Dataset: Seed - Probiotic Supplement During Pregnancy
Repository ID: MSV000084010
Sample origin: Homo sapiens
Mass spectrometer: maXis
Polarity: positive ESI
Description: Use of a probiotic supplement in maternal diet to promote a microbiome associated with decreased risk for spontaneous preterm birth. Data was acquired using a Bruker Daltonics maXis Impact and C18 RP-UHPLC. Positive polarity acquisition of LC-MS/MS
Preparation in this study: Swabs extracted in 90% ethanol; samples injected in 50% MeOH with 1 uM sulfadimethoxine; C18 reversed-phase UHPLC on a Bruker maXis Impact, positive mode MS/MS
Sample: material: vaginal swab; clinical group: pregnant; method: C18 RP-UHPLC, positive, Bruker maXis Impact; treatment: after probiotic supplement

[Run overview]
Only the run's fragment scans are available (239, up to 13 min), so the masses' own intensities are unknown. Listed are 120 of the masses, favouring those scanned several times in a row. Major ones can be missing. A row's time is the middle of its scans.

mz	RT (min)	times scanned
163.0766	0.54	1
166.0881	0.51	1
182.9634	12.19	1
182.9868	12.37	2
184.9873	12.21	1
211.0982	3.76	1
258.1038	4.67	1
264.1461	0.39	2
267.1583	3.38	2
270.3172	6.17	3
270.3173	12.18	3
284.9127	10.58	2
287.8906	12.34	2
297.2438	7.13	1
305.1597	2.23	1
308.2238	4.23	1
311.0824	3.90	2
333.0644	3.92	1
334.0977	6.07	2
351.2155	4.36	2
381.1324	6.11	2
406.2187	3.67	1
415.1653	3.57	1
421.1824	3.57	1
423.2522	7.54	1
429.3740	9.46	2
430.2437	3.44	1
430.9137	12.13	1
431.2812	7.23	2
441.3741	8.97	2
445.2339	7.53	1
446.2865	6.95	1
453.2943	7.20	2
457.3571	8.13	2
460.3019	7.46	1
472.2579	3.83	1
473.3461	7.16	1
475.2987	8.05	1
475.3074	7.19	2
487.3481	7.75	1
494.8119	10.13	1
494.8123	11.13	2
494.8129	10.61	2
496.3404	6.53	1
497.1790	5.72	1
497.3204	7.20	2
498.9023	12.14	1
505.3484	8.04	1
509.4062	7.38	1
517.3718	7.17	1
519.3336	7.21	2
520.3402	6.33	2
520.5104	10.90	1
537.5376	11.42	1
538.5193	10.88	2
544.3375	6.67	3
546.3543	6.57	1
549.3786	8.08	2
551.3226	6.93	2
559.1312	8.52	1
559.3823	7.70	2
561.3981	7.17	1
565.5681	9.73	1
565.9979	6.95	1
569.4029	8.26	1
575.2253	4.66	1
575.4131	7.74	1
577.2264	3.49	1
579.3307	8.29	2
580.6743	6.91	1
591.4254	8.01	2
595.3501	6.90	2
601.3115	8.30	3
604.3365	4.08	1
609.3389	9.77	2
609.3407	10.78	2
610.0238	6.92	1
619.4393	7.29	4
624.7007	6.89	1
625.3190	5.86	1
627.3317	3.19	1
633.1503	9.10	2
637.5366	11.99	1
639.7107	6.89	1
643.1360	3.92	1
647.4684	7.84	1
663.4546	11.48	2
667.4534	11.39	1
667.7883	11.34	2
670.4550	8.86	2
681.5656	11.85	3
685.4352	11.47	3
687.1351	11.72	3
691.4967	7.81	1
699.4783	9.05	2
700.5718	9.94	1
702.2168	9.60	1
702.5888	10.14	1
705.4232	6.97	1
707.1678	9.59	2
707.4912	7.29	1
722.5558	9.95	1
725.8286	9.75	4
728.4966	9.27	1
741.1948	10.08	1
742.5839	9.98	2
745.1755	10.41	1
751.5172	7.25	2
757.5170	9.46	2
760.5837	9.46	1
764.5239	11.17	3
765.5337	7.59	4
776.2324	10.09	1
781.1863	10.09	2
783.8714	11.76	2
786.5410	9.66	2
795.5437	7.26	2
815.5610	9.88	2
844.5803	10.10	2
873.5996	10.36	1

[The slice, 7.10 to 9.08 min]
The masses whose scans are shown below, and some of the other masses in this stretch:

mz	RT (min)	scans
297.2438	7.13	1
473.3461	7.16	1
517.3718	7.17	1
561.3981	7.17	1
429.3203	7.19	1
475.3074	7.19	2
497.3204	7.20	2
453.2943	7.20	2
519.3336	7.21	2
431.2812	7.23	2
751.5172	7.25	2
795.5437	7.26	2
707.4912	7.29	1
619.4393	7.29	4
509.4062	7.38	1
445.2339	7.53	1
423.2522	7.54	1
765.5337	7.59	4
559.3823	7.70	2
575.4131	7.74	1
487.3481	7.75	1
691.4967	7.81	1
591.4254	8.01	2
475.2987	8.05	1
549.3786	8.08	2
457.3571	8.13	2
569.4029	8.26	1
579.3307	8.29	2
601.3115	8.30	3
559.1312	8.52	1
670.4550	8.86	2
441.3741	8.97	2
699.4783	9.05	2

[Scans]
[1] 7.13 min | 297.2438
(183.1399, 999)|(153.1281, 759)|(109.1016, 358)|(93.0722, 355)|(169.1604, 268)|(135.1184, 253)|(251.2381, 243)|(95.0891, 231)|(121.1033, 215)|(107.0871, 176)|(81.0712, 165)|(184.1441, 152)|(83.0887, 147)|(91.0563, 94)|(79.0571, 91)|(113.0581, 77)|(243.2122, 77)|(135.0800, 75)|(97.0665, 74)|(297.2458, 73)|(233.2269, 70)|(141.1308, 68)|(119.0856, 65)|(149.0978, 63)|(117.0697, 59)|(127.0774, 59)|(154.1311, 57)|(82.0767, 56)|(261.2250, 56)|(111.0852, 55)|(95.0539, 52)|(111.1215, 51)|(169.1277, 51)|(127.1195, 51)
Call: Tentative composition C18H33O3+. A better scan would help confirm this.
Peak assignments:
  m/z 297.2458 C18H33O3+ (precursor)
  m/z 261.2250 C18H29O+
  m/z 251.2381 C17H31O+
  m/z 243.2122 C18H27+
  m/z 233.2269 C17H29+
  m/z 183.1399 C11H19O2+
  m/z 169.1604 C11H21O+
  m/z 153.1281 C10H17O+
  m/z 149.0978 C10H13O+
  m/z 135.1184 C10H15+
  m/z 135.0800 C9H11O+
  m/z 127.0774 C7H11O2+
  m/z 121.1033 C9H13+
  m/z 119.0856 C9H11+
  m/z 117.0697 C9H9+
  m/z 109.1016 C8H13+
  m/z 107.0871 C8H11+
  m/z 97.0665 C6H9O+
  m/z 93.0722 C7H9+
  m/z 91.0563 C7H7+
  m/z 81.0712 C6H9+

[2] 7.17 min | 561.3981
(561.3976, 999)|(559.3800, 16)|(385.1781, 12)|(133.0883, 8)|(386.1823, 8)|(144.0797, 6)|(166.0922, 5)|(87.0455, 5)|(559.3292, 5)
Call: Tentative composition C28H58NaO9+. A better scan would help confirm this.

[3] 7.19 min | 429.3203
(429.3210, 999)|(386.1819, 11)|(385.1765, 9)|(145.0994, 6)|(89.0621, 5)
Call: Tentative composition C24H45O6+. A better scan would help confirm this.

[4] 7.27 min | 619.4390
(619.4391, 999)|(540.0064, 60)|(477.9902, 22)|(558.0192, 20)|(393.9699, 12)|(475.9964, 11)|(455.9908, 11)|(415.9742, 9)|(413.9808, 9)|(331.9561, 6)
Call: Tentative composition C31H64NaO10+. This ion alone may not settle the call.

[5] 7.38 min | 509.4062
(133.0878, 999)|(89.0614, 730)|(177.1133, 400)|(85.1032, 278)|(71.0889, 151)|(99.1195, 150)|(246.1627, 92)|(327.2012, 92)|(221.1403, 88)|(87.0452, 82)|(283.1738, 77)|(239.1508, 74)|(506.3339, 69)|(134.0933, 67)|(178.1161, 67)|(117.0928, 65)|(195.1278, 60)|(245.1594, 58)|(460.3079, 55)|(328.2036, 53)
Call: Tentative composition C27H57O8+.
Peak assignments:
  m/z 327.2012 C14H31O8+
  m/z 239.1508 C10H23O6+
  m/z 117.0928 C6H13O2+
  m/z 99.1195 C7H15+
  m/z 87.0452 C4H7O2+
  m/z 85.1032 C6H13+
Candidates for C27H56O8 [M+H]+, with the chance of each:
  CCCCCCCCCCCCCOCCOCCOCCOCCOCCOCCOCCO (0.20)
  CC(C)CCCCCCCCCCOCCOCCOCCOCCOCCOCCOCCO (0.04)
  not listed (0.76)

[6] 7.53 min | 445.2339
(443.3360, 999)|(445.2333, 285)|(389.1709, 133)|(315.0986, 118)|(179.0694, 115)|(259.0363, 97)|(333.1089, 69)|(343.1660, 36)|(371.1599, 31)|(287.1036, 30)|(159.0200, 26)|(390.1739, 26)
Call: Tentative composition C20H39NaO7P+. Some main peaks are unassigned, so the spectrum may be mixed.

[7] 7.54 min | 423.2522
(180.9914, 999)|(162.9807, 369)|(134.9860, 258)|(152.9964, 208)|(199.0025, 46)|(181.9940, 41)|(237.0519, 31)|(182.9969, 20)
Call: Tentatively dibutyl 2-dibutoxyphosphorylbutanedioate, CCCCOC(=O)CC(C(=O)OCCCC)P(=O)(OCCCC)OCCCC (C20H39O7P, [M+H]+). Likely class: Organic phosphonic acids and derivatives.
Peak assignments:
  m/z 180.9914 C4H6O6P+
  m/z 162.9807 C4H4O5P+
  m/z 152.9964 C3H6O5P+
  m/z 134.9860 C3H4O4P+
Candidates for C20H39O7P [M+H]+, with the chance of each:
  dibutyl 2-dibutoxyphosphorylbutanedioate, CCCCOC(=O)CC(C(=O)OCCCC)P(=O)(OCCCC)OCCCC (0.64)
  not listed (0.36)

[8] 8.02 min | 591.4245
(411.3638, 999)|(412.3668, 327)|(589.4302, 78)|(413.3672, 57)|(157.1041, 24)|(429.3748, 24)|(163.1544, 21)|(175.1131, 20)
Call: C35H59O7+; most likely C35H58O7 as [M+H]+. No structure assigned.
Peak assignments:
  m/z 411.3638 C29H47O+
Candidates for C35H58O7 [M+H]+, with the chance of each:
  CCC(CCC(C)C1CCC2C3C(=O)C=C4CC(OC5OC(CO)C(O)C(O)C5O)CCC4(C)C3CCC12C)C(C)C (0.47)
  not listed (0.53)

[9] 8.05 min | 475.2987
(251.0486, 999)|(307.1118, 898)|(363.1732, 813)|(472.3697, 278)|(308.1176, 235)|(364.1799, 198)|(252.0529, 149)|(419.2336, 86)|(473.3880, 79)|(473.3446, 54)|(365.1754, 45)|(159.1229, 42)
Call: C28H44O4P+; most likely C28H43O4P as [M+H]+. No structure assigned. Likely class: Organic phosphoric acids and derivatives.
Peak assignments:
  m/z 419.2336 C24H36O4P+
  m/z 363.1732 C20H28O4P+
  m/z 307.1118 C16H20O4P+

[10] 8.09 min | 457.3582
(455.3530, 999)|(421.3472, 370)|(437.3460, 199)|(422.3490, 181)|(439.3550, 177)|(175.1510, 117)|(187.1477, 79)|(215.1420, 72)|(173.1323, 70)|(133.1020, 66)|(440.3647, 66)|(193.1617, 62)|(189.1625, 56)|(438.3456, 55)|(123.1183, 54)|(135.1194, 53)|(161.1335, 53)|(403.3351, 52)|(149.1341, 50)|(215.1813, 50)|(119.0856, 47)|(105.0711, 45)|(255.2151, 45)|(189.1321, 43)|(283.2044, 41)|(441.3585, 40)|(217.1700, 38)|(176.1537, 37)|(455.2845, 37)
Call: Tentative composition C30H47O3+. What was isolated is the M+2 isotope of that ion.

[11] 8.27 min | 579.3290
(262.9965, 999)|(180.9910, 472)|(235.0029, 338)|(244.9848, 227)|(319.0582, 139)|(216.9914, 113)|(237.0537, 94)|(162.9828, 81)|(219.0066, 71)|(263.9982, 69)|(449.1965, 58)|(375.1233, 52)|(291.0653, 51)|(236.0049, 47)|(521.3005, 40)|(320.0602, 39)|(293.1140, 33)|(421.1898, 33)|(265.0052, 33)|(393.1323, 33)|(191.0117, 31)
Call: C28H52O10P+; most likely C28H51O10P as [M+H]+. No structure assigned.
Peak assignments:
  m/z 449.1965 C20H34O9P+
  m/z 244.9848 C8H6O7P+
  m/z 219.0066 C7H8O6P+
  m/z 216.9914 C7H6O6P+
  m/z 180.9910 C4H6O6P+
Candidates for C28H51O10P [M+H]+, with the chance of each:
  CCCCOC(=O)CC(C(=O)OCCCC)P(=O)(OCCCC)C(CC(=O)OCCCC)C(=O)OCCCC (in silico) (0.18)
  not listed (0.82)

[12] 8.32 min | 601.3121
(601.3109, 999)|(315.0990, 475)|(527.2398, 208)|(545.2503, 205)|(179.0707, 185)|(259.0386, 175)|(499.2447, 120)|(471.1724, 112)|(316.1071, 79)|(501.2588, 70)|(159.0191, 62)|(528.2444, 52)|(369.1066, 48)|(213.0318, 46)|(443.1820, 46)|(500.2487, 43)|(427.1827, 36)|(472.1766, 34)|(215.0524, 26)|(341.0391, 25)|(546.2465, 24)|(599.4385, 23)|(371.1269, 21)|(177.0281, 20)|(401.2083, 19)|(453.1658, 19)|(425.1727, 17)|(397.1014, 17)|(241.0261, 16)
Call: Appears at about the same time as scan 11, and the two masses fit one molecule, C28H51O10P, as [M+H]+ there and [M+Na]+ here. That would make the ion C28H51NaO10P+.
Peak assignments:
  m/z 601.3109 C28H51NaO10P+ (precursor)
  m/z 545.2503 C24H43NaO10P+
  m/z 527.2398 C24H41NaO9P+
  m/z 501.2588 C23H43NaO8P+
  m/z 443.1820 C19H33NaO8P+
  m/z 371.1269 C15H25NaO7P+
  m/z 369.1066 C15H23NaO7P+
  m/z 177.0281 C4H11NaO4P+
  m/z 159.0191 C4H9NaO3P+

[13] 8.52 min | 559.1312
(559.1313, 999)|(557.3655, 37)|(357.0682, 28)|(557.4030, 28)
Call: Likely siloxane background ion. A better scan would help confirm this.

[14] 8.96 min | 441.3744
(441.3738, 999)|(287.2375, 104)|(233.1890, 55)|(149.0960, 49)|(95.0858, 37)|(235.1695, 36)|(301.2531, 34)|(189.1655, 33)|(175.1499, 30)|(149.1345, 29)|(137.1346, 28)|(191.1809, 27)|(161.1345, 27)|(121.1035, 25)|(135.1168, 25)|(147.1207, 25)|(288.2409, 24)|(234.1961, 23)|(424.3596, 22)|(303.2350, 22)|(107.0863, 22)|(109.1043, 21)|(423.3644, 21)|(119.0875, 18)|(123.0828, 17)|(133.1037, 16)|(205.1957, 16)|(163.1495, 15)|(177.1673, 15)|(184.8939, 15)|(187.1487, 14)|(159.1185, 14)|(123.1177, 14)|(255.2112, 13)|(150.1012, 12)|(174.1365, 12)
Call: Level 3: C30H48O2 | [M+H]+ | 11-oxo-alpha-amyrin or isomer | CC1C(C)CCC2(C)CCC3(C)C(=CC(=O)C4C5(C)CCC(O)C(C)(C)C5CCC43C)C12. Belongs to Lipids and lipid-like molecules > Prenol lipids.
Peak assignments:
  m/z 441.3738 C30H49O2+ (precursor)
  m/z 423.3644 C30H47O+
  m/z 287.2375 C20H31O+
  m/z 235.1695 C15H23O2+
  m/z 233.1890 C16H25O+
  m/z 191.1809 C14H23+
  m/z 189.1655 C14H21+
  m/z 187.1487 C14H19+
  m/z 175.1499 C13H19+
  m/z 163.1495 C12H19+
  m/z 161.1345 C12H17+
  m/z 149.1345 C11H17+
  m/z 149.0960 C10H13O+
  m/z 137.1346 C10H17+
  m/z 135.1168 C10H15+
  m/z 133.1037 C10H13+
  m/z 123.1177 C9H15+
  m/z 121.1035 C9H13+
  m/z 119.0875 C9H11+
  m/z 107.0863 C8H11+
  m/z 95.0858 C7H11+

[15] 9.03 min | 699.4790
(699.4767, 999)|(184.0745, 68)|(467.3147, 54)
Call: Tentatively the lipid PC 30:4 (C38H68NO8P, [M+H]+). What was isolated is the M+1 isotope of that ion.

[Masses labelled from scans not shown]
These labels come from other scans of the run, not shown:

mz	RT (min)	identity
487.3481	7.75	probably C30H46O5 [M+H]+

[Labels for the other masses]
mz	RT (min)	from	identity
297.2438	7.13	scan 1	tentatively C18H33O3+
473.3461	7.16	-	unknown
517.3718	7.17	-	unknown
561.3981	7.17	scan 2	tentatively C28H58NaO9+
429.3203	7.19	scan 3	tentatively C24H45O6+
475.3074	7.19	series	likely a PEG-type polymer or detergent, in a series with steps of C2H4O
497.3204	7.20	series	likely a PEG-type polymer or detergent, in a series with steps of C2H4O
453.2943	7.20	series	likely a PEG-type polymer or detergent, in a series with steps of C2H4O
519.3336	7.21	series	likely a PEG-type polymer or detergent, in a series with steps of C2H4O
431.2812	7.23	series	likely a PEG-type polymer or detergent, in a series with steps of C2H4O
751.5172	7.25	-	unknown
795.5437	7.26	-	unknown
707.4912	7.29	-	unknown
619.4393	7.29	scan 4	tentatively C31H64NaO10+
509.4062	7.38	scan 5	tentatively C27H57O8+
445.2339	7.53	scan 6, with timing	probably [M+Na]+ of the molecule that gives 423.2522 (tentatively dibutyl 2-dibutoxyphosphorylbutanedioate), usually a lab contaminant
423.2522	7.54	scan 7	tentatively dibutyl 2-dibutoxyphosphorylbutanedioate, C20H39O7P [M+H]+, usually a lab contaminant
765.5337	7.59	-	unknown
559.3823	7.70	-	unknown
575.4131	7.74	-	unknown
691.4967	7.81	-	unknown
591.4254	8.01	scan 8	probably C35H58O7 [M+H]+
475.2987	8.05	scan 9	probably C28H43O4P [M+H]+
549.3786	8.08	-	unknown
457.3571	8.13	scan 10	perhaps an isotope peak of C30H47O3+
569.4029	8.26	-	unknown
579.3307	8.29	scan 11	probably C28H51O10P [M+H]+
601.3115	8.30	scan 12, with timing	probably [M+Na]+ of the molecule that gives 579.3307 (C28H51O10P)
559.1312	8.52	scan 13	probably a siloxane background ion
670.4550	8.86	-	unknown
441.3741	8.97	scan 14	tentatively 11-oxo-alpha-amyrin or an isomer, C30H48O2 [M+H]+
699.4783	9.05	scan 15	perhaps an isotope peak of C38H69NO8P+

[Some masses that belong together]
- At 7.54 min, 2 masses probably come from one molecule, tentatively dibutyl 2-dibutoxyphosphorylbutanedioate (C20H39O7P), usually a lab contaminant: 423.2522 [M+H]+ and 445.2339 [M+Na]+.
- At 8.29 min, 2 masses probably come from one molecule, C28H51O10P: 579.3307 [M+H]+ and 601.3115 [M+Na]+.